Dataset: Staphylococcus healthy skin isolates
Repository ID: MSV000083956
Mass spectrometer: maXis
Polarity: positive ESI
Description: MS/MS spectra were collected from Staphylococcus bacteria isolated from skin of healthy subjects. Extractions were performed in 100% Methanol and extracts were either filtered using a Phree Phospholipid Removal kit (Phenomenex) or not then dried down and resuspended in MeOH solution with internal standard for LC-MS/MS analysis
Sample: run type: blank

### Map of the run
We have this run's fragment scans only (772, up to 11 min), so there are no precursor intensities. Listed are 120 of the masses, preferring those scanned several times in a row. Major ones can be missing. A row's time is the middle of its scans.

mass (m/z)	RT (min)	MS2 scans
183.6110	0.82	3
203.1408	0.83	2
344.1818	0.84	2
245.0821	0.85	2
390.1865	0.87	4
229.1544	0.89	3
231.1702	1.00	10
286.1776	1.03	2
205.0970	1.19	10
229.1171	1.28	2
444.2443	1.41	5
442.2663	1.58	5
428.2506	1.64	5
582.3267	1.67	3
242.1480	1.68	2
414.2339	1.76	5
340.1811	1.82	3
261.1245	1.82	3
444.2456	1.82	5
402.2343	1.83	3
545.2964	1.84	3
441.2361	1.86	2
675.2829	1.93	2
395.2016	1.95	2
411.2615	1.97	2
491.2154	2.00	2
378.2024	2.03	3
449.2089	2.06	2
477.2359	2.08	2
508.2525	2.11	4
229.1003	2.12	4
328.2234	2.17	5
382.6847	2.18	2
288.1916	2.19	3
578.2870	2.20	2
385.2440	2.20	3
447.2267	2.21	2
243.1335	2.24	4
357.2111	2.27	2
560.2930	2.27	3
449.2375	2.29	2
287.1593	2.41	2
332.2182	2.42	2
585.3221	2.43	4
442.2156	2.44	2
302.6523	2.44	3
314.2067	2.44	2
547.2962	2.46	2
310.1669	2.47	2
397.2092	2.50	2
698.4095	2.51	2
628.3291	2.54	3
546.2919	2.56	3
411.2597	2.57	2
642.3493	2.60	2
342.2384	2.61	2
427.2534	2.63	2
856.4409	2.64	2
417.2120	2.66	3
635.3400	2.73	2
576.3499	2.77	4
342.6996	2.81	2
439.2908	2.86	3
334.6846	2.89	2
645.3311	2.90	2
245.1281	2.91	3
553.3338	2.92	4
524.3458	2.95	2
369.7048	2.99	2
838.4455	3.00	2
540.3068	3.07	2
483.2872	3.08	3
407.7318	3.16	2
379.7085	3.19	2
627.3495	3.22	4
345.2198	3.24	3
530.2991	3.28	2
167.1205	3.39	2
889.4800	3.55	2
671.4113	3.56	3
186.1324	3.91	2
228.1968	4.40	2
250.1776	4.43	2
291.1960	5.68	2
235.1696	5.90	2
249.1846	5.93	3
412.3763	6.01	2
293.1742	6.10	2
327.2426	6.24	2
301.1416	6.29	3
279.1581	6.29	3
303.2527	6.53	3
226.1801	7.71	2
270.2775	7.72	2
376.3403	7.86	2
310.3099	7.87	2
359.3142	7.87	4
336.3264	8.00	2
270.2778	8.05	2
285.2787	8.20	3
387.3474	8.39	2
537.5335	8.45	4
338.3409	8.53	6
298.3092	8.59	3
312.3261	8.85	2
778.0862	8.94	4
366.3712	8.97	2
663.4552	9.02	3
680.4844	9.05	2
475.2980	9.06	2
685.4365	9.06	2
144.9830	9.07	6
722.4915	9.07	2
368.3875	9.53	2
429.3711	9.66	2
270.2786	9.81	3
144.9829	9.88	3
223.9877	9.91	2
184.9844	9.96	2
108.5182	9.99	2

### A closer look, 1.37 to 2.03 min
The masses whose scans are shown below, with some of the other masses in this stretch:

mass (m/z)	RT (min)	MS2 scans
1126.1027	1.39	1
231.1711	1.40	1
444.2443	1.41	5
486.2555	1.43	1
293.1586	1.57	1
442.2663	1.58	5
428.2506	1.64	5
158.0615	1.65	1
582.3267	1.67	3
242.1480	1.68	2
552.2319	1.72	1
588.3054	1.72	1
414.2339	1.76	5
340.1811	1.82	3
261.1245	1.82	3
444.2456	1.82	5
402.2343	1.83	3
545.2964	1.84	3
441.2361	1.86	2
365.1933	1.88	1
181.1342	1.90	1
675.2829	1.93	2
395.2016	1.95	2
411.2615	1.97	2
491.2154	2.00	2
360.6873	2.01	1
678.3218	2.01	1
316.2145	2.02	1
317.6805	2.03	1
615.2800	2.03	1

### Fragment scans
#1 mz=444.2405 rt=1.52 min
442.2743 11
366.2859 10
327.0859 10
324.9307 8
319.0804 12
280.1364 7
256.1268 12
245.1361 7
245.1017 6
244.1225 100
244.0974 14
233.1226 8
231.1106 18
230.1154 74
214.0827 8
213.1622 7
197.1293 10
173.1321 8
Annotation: C19H34N5O7+; most likely C19H33N5O7 as [M+H]+. No structure assigned. A better scan would help confirm this. Estimated probability 0.72.
Assigned peaks: m/z 173.1321 C13H17+; m/z 197.1293 C10H17N2O2+; m/z 213.1622 C16H21+; m/z 214.0827 C8H12N3O4+; m/z 233.1226 C8H17N4O4+; m/z 244.0974 C14H14NO3+; m/z 244.1225 C5H18N5O6+; m/z 245.1361 C12H21O5+; m/z 280.1364 C11H22NO7+
Candidates for C19H33N5O7 [M+H]+, with the chance of each: CCC(C)C(NC(=O)C(N)CO)C(=O)N1CCCC1C(=O)NC(CCC(N)=O)C(=O)O (in silico): 6%; CC(C)CC(NC(=O)C(N)CO)C(=O)N1CCCC1C(=O)NC(CCC(N)=O)C(=O)O (in silico): 4%; other: 90%

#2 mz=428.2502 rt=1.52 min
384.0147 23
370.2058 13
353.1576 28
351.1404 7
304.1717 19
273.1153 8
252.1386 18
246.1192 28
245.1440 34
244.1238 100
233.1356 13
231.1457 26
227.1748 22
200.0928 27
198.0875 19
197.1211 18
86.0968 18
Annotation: C19H34N5O6+; most likely C19H33N5O6 as [M+H]+. No structure assigned. A better scan would help confirm this. Estimated probability 0.92.
Assigned peaks: m/z 86.0968 C5H12N+; m/z 198.0875 C8H12N3O3+; m/z 227.1748 C12H23N2O2+; m/z 231.1457 C9H19N4O3+; m/z 233.1356 C11H21O5+; m/z 244.1238 C5H18N5O6+; m/z 246.1192 C8H16N5O4+; m/z 252.1386 C17H18NO+; m/z 304.1717 C14H26NO6+; m/z 370.2058 C16H28N5O5+ (C3H6O lost)
Candidates for C19H33N5O6 [M+H]+, with the chance of each: CCC(C)C(NC(=O)C(C)N)C(=O)N1CCCC1C(=O)NC(CCC(N)=O)C(=O)O (in silico): 13%; CC(C)CC(NC(=O)C(C)N)C(=O)N1CCCC1C(=O)NC(CCC(N)=O)C(=O)O (in silico): 8%; other: 79%

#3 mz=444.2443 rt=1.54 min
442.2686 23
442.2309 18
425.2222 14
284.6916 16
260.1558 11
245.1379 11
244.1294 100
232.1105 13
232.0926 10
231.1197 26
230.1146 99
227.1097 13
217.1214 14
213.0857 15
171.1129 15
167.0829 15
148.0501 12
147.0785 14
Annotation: C19H34N5O7+; most likely C19H33N5O7 as [M+H]+. No structure assigned. A better scan would help confirm this. Estimated probability 0.89.
Assigned peaks: m/z 148.0501 C7H6N3O+; m/z 167.0829 C8H11N2O2+; m/z 171.1129 C8H15N2O2+; m/z 213.0857 C9H13N2O4+; m/z 217.1214 C14H17O2+; m/z 227.1097 C8H19O7+; m/z 232.0926 C8H14N3O5+; m/z 232.1105 C17H14N+; m/z 244.1294 C10H18N3O4+; m/z 245.1379 C12H21O5+
Candidates for C19H33N5O7 [M+H]+, with the chance of each: CCC(C)C(NC(=O)C(N)CO)C(=O)N1CCCC1C(=O)NC(CCC(N)=O)C(=O)O (in silico): 7%; CC(C)CC(NC(=O)C(N)CO)C(=O)N1CCCC1C(=O)NC(CCC(N)=O)C(=O)O (in silico): 5%; other: 88%

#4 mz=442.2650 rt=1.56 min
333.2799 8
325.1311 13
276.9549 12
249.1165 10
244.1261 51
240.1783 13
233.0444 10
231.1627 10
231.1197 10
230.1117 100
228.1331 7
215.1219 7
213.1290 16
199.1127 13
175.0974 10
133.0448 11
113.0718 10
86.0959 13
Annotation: C20H36N5O6+; most likely C20H35N5O6 as [M+H]+. No structure assigned. A better scan would help confirm this. Estimated probability 0.91.
Assigned peaks: m/z 86.0959 C5H12N+; m/z 113.0718 C5H9N2O+; m/z 199.1127 C14H15O+; m/z 213.1290 C15H17O+; m/z 228.1331 C10H18N3O3+; m/z 231.1197 C11H19O5+; m/z 231.1627 C13H19N4+; m/z 249.1165 C8H17N4O5+
Candidates for C20H35N5O6 [M+H]+, with the chance of each: CCC(C)C(N)C(=O)NC(C(=O)N1CCCC1C(=O)NC(CC(N)=O)C(=O)O)C(C)C (in silico): 7%; CC(C)CC(N)C(=O)NC(C(=O)N1CCCC1C(=O)NC(CC(N)=O)C(=O)O)C(C)C (in silico): 3%; other: 90%

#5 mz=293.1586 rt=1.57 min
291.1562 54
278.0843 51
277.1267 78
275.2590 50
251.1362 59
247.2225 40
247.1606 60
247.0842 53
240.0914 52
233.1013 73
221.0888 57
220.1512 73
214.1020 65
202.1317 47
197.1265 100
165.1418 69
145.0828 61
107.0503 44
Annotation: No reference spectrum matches. No confident formula.

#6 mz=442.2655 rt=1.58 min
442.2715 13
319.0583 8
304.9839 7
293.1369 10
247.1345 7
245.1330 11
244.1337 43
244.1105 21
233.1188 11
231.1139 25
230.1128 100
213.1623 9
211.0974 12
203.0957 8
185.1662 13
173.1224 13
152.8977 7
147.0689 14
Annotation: C20H36N5O6+; most likely C20H35N5O6 as [M+H]+. No structure assigned. A better scan would help confirm this. Estimated probability 0.90.
Assigned peaks: m/z 185.1662 C10H21N2O+; m/z 213.1623 C16H21+; m/z 230.1128 C9H16N3O4+; m/z 233.1188 C14H17O3+; m/z 247.1345 C15H19O3+; m/z 293.1369 C16H21O5+
Candidates for C20H35N5O6 [M+H]+, with the chance of each: CCC(C)C(N)C(=O)NC(C(=O)N1CCCC1C(=O)NC(CC(N)=O)C(=O)O)C(C)C (in silico): 7%; CC(C)CC(N)C(=O)NC(C(=O)N1CCCC1C(=O)NC(CC(N)=O)C(=O)O)C(C)C (in silico): 3%; other: 90%

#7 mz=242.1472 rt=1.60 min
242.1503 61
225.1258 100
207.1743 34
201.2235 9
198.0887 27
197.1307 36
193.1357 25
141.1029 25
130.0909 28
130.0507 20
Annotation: Tentative composition C11H20N3O3+. A better scan would help confirm this. Much of the strong signal is not assigned to this ion.

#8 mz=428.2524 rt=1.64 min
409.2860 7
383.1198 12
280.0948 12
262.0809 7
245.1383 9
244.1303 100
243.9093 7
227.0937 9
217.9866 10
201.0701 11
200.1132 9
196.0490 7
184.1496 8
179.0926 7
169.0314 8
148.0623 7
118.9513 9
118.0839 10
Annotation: C19H34N5O6+; most likely C19H33N5O6 as [M+H]+. No structure assigned. Estimated probability 0.83. Class: Polypeptides. A better scan would help confirm this.
Assigned peaks: m/z 148.0623 C6H6N5+; m/z 196.0490 C11H6N3O+; m/z 200.1132 C7H14N5O2+; m/z 201.0701 C16H9+; m/z 244.1303 C10H18N3O4+; m/z 245.1383 C12H21O5+; m/z 262.0809 C7H12N5O6+
Candidates for C19H33N5O6 [M+H]+, with the chance of each: CCC(C)C(NC(=O)C(C)N)C(=O)N1CCCC1C(=O)NC(CCC(N)=O)C(=O)O (in silico): 11%; CC(C)CC(NC(=O)C(C)N)C(=O)N1CCCC1C(=O)NC(CCC(N)=O)C(=O)O (in silico): 7%; other: 82%

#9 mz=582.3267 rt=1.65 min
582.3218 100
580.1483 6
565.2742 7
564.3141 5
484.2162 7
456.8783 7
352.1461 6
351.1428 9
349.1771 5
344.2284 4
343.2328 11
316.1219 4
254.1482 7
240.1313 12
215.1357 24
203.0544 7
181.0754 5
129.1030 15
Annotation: C26H44N7O8+; most likely C26H43N7O8 as [M+H]+. No structure assigned. Estimated probability 0.85. Class: Polypeptides. A better scan would help confirm this.
Assigned peaks: m/z 129.1030 C6H13N2O+; m/z 181.0754 C12H9N2+; m/z 484.2162 C19H30N7O8+ (C7H14 lost); m/z 564.3141 C26H42N7O7+ (H2O lost); m/z 582.3218 C26H44N7O8+ precursor
Candidates for C26H43N7O8 [M+H]+, with the chance of each: CC(C)C(NC(=O)C1CCCN1C(=O)C(CCCCN)NC(=O)C(CCC(N)=O)NC(=O)C1CCC(=O)N1)C(=O)O (in silico): 14%; other: 86%

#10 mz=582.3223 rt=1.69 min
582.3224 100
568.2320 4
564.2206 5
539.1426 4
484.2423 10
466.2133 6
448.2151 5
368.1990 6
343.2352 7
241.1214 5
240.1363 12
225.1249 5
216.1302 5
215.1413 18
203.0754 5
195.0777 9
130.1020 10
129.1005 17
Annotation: C26H44N7O8+; most likely C26H43N7O8 as [M+H]+. No structure assigned. Estimated probability 0.85. Class: Polypeptides. A better scan would help confirm this.
Assigned peaks: m/z 195.0777 C9H11N2O3+; m/z 368.1990 C14H30N3O8+; m/z 466.2133 C22H32N3O8+; m/z 484.2423 C21H34N5O8+ (C5H10N2 lost); m/z 582.3224 C26H44N7O8+ precursor
Candidates for C26H43N7O8 [M+H]+, with the chance of each: CC(C)C(NC(=O)C1CCCN1C(=O)C(CCCCN)NC(=O)C(CCC(N)=O)NC(=O)C1CCC(=O)N1)C(=O)O (in silico): 14%; other: 86%

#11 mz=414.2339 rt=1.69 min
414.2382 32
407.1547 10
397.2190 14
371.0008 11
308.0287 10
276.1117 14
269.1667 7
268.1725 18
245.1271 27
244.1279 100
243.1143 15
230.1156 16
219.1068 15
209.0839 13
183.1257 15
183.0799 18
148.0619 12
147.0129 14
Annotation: C18H32N5O6+; most likely C18H31N5O6 as [M+H]+. No structure assigned. Estimated probability 0.92. Class: Polypeptides. A better scan would help confirm this.
Assigned peaks: m/z 183.0799 C13H11O+; m/z 219.1068 C7H15N4O4+; m/z 230.1156 C9H16N3O4+; m/z 244.1279 C10H18N3O4+; m/z 268.1725 C11H26NO6+; m/z 269.1667 C17H21N2O+; m/z 414.2382 C18H32N5O6+ precursor
Candidates for C18H31N5O6 [M+H]+, with the chance of each: CC(N)C(=O)NC(C(=O)N1CCCC1C(=O)NC(CCC(N)=O)C(=O)O)C(C)C (in silico): 6%; CCC(C)C(NC(=O)CN)C(=O)N1CCCC1C(=O)NC(CCC(N)=O)C(=O)O (in silico): 5%; CC(C)CC(NC(=O)CN)C(=O)N1CCCC1C(=O)NC(CCC(N)=O)C(=O)O (in silico): 3%; other: 86%

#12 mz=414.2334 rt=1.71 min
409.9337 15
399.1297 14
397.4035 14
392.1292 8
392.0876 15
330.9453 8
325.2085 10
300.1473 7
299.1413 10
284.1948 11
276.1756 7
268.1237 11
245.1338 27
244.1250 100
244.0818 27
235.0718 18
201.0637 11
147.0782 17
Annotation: C18H32N5O6+; most likely C18H31N5O6 as [M+H]+. No structure assigned. A better scan would help confirm this. Estimated probability 0.91.
Assigned peaks: m/z 244.0818 C10H14NO6+; m/z 244.1250 C5H18N5O6+; m/z 268.1237 C7H18N5O6+; m/z 299.1413 C17H19N2O3+; m/z 300.1473 C15H18N5O2+
Candidates for C18H31N5O6 [M+H]+, with the chance of each: CCC(C)C(NC(=O)CN)C(=O)N1CCCC1C(=O)NC(CCC(N)=O)C(=O)O (in silico): 14%; CC(C)CC(NC(=O)CN)C(=O)N1CCCC1C(=O)NC(CCC(N)=O)C(=O)O (in silico): 5%; other: 81%

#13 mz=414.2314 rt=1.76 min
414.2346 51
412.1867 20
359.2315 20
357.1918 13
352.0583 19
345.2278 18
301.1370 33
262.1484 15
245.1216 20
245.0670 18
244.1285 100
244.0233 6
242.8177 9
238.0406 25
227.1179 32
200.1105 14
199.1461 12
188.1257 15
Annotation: C18H32N5O6+; most likely C18H31N5O6 as [M+H]+. No structure assigned. A better scan would help confirm this. Estimated probability 0.74.
Assigned peaks: m/z 227.1179 C14H15N2O+; m/z 244.1285 C10H18N3O4+; m/z 245.1216 C9H17N4O4+; m/z 262.1484 C9H20N5O4+; m/z 301.1370 C13H21N2O6+; m/z 359.2315 C16H31N4O5+ (C2HNO lost); m/z 414.2346 C18H32N5O6+ precursor
Candidates for C18H31N5O6 [M+H]+, with the chance of each: CCC(C)C(NC(=O)CN)C(=O)N1CCCC1C(=O)NC(CCC(N)=O)C(=O)O (in silico): 11%; CC(C)CC(NC(=O)CN)C(=O)N1CCCC1C(=O)NC(CCC(N)=O)C(=O)O (in silico): 4%; other: 85%

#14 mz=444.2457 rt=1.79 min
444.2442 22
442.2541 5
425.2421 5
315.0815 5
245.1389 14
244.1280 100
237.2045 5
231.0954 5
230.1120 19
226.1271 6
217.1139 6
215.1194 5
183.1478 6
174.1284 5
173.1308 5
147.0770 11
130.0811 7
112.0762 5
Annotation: C19H34N5O7+; most likely C19H33N5O7 as [M+H]+. No structure assigned. A better scan would help confirm this. Estimated probability 0.91.
Assigned peaks: m/z 112.0762 C6H10NO+; m/z 147.0770 C5H11N2O3+; m/z 173.1308 C13H17+; m/z 174.1284 C12H16N+; m/z 183.1478 C10H19N2O+; m/z 215.1194 C13H15N2O+; m/z 230.1120 C9H16N3O4+; m/z 237.2045 C13H25N4+; m/z 244.1280 C10H18N3O4+; m/z 245.1389 C12H21O5+; m/z 444.2442 C19H34N5O7+ precursor
Candidates for C19H33N5O7 [M+H]+, with the chance of each: CCC(C)C(NC(=O)C(N)CO)C(=O)N1CCCC1C(=O)NC(CCC(N)=O)C(=O)O (in silico): 8%; CC(C)CC(NC(=O)C(N)CO)C(=O)N1CCCC1C(=O)NC(CCC(N)=O)C(=O)O (in silico): 5%; other: 87%

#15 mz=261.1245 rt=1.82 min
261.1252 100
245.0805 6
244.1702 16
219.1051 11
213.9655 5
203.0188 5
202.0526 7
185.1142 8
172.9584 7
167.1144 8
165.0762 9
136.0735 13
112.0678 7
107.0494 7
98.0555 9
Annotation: Tentative composition C14H17N2O3+. A better scan would help confirm this.

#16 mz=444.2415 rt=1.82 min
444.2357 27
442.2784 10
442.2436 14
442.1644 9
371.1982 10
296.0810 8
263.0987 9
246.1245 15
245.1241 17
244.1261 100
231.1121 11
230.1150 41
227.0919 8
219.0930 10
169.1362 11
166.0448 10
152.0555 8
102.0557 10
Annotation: C19H34N5O7+; most likely C19H33N5O7 as [M+H]+. No structure assigned. A better scan would help confirm this. Estimated probability 0.87.
Assigned peaks: m/z 102.0557 C4H8NO2+; m/z 166.0448 C3H8N3O5+; m/z 219.0930 C15H11N2+; m/z 231.1121 C13H15N2O2+; m/z 245.1241 C9H17N4O4+; m/z 263.0987 C8H15N4O6+
Candidates for C19H33N5O7 [M+H]+, with the chance of each: CCC(C)C(NC(=O)C(N)CO)C(=O)N1CCCC1C(=O)NC(CCC(N)=O)C(=O)O (in silico): 7%; CC(C)CC(NC(=O)C(N)CO)C(=O)N1CCCC1C(=O)NC(CCC(N)=O)C(=O)O (in silico): 5%; other: 88%

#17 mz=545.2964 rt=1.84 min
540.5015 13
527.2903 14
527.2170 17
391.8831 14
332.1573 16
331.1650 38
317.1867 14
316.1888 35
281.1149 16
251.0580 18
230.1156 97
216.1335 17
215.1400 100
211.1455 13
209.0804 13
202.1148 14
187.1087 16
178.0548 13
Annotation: Tentative composition C23H41N6O9+. A better scan would help confirm this. Estimated probability 0.59.
Assigned peaks: m/z 187.1087 C8H15N2O3+; m/z 215.1400 C10H19N2O3+; m/z 216.1335 C9H18N3O3+; m/z 317.1867 C18H25N2O3+; m/z 332.1573 C12H22N5O6+
Candidates for C23H40N6O9 [M+H]+, with the chance of each: CC(C)C(NC(=O)C1CCCN1C(=O)C(NC(=O)C(CCC(N)=O)NC(=O)C(N)C(C)O)C(C)O)C(=O)O (in silico): 12%; other: 88%

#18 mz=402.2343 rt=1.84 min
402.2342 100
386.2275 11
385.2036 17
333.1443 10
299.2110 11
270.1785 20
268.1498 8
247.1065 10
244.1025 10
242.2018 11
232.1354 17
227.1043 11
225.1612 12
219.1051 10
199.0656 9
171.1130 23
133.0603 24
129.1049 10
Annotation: C17H32N5O6+; most likely C17H31N5O6 as [M+H]+. No structure assigned. A better scan would help confirm this. Estimated probability 0.74.
Assigned peaks: m/z 133.0603 C4H9N2O3+; m/z 171.1130 C8H15N2O2+; m/z 225.1612 C12H21N2O2+; m/z 232.1354 C14H18NO2+; m/z 244.1025 C8H14N5O4+; m/z 268.1498 C9H22N3O6+; m/z 385.2036 C17H29N4O6+ (NH3 lost); m/z 402.2342 C17H32N5O6+ precursor

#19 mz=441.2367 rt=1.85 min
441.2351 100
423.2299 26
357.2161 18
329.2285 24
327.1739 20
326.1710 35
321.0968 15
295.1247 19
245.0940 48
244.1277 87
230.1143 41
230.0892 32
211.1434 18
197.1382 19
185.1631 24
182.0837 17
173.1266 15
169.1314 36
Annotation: Tentative composition C20H33N4O7+. A better scan would help confirm this. Estimated probability 0.73.
Assigned peaks: m/z 169.1314 C9H17N2O+; m/z 173.1266 C8H17N2O2+; m/z 185.1631 C10H21N2O+; m/z 197.1382 C9H17N4O+; m/z 211.1434 C11H19N2O2+; m/z 230.1143 C9H16N3O4+; m/z 244.1277 C10H18N3O4+; m/z 295.1247 C9H19N4O7+; m/z 326.1710 C15H24N3O5+; m/z 329.2285 C18H33O5+; m/z 357.2161 C16H29N4O5+ (C4H4O2 lost); m/z 441.2351 C20H33N4O7+ precursor

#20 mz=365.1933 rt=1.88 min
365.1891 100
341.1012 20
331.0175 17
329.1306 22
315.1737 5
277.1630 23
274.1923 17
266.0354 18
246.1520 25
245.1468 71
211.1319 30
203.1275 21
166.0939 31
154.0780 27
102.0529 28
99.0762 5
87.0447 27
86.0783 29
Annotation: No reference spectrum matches. No confident formula. Fragments with one fitting formula: 102.0529 C4H8NO2+, 87.0447 C4H7O2+.

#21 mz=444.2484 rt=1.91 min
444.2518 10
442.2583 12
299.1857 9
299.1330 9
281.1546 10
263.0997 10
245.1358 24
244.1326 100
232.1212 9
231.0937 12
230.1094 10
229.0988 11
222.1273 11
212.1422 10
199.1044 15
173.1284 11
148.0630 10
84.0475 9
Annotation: C19H34N5O7+; most likely C19H33N5O7 as [M+H]+. No structure assigned. A better scan would help confirm this. Estimated probability 0.80.
Assigned peaks: m/z 173.1284 C8H17N2O2+; m/z 199.1044 C4H15N4O5+; m/z 212.1422 C15H18N+; m/z 222.1273 C16H16N+; m/z 232.1212 C11H14N5O+; m/z 244.1326 C15H18NO2+; m/z 263.0997 C8H15N4O6+; m/z 299.1330 C12H19N4O5+

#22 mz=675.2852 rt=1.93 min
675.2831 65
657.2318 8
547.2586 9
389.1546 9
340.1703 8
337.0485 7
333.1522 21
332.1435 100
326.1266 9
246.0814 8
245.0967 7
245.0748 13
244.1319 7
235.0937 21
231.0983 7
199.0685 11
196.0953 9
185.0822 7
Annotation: C27H43N6O14+; most likely C27H42N6O14 as [M+H]+. No structure assigned. A better scan would help confirm this. Estimated probability 0.80.
Assigned peaks: m/z 196.0953 C10H14NO3+; m/z 244.1319 C15H18NO2+; m/z 675.2831 C27H43N6O14+ precursor

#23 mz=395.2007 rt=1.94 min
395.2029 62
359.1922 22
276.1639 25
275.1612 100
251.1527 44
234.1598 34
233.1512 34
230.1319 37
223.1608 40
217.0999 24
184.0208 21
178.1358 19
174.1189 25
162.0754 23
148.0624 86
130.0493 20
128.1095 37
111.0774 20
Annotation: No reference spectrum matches. No confident formula. Precursor loses C6H10O5 to 233.1512.

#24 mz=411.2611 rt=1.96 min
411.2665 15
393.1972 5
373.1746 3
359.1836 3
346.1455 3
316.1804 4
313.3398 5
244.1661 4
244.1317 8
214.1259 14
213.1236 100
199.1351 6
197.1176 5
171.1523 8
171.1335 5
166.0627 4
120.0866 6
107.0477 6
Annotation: Likely CC(C)C(N)C(=O)NC(C(=O)N1CCCC1C(=O)N1CCCC1C(=O)O)C(C)C or a close isomer (C20H34N4O5, [M+H]+). Estimated probability 0.72. Class: Polypeptides.
Assigned peaks: m/z 197.1176 C11H17O3+; m/z 213.1236 C10H17N2O3+; m/z 244.1317 C10H18N3O4+

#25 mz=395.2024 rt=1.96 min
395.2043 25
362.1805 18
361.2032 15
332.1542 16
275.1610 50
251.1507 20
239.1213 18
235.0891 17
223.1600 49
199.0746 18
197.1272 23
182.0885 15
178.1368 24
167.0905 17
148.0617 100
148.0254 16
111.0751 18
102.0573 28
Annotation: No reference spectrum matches. No confident formula.

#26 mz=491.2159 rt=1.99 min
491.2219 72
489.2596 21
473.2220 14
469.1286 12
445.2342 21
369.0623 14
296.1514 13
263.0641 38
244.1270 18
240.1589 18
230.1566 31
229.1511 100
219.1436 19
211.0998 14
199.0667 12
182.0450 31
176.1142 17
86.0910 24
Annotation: C20H35N4O8S+; most likely C20H34N4O8S as [M+H]+. No structure assigned. A better scan would help confirm this. Estimated probability 0.83.
Assigned peaks: m/z 182.0450 C8H8NO4+; m/z 240.1589 C13H22NO3+; m/z 244.1270 C10H18N3O4+; m/z 491.2219 C20H35N4O8S+ precursor

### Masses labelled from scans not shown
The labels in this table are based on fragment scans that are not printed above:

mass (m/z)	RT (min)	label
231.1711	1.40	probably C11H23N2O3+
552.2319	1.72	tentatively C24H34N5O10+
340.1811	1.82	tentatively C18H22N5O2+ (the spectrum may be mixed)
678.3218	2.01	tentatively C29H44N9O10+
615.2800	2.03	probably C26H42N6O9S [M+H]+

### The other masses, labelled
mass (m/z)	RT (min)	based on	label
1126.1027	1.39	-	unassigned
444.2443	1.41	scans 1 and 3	probably C19H33N5O7 [M+H]+
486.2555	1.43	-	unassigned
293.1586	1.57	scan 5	unassigned
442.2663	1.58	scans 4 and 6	probably C20H35N5O6 [M+H]+
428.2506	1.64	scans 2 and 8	probably C19H33N5O6 [M+H]+
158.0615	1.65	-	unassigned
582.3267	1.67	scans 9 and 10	probably C26H43N7O8 [M+H]+
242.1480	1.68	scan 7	tentatively C11H20N3O3+ (the spectrum may be mixed)
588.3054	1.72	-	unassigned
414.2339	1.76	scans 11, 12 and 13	probably C18H31N5O6 [M+H]+
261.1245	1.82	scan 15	tentatively C14H17N2O3+
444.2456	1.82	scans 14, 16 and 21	probably C19H33N5O7 [M+H]+
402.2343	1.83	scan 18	probably C17H31N5O6 [M+H]+
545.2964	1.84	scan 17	tentatively C23H41N6O9+
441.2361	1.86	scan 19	tentatively C20H33N4O7+
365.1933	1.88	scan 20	unassigned
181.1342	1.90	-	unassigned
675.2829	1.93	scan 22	probably C27H42N6O14 [M+H]+
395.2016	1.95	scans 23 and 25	unassigned
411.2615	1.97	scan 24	likely CC(C)C(N)C(=O)NC(C(=O)N1CCCC1C(=O)N1CCCC1C(=O)O)C(C)C or an isomer, C20H34N4O5 [M+H]+
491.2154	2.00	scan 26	probably C20H34N4O8S [M+H]+
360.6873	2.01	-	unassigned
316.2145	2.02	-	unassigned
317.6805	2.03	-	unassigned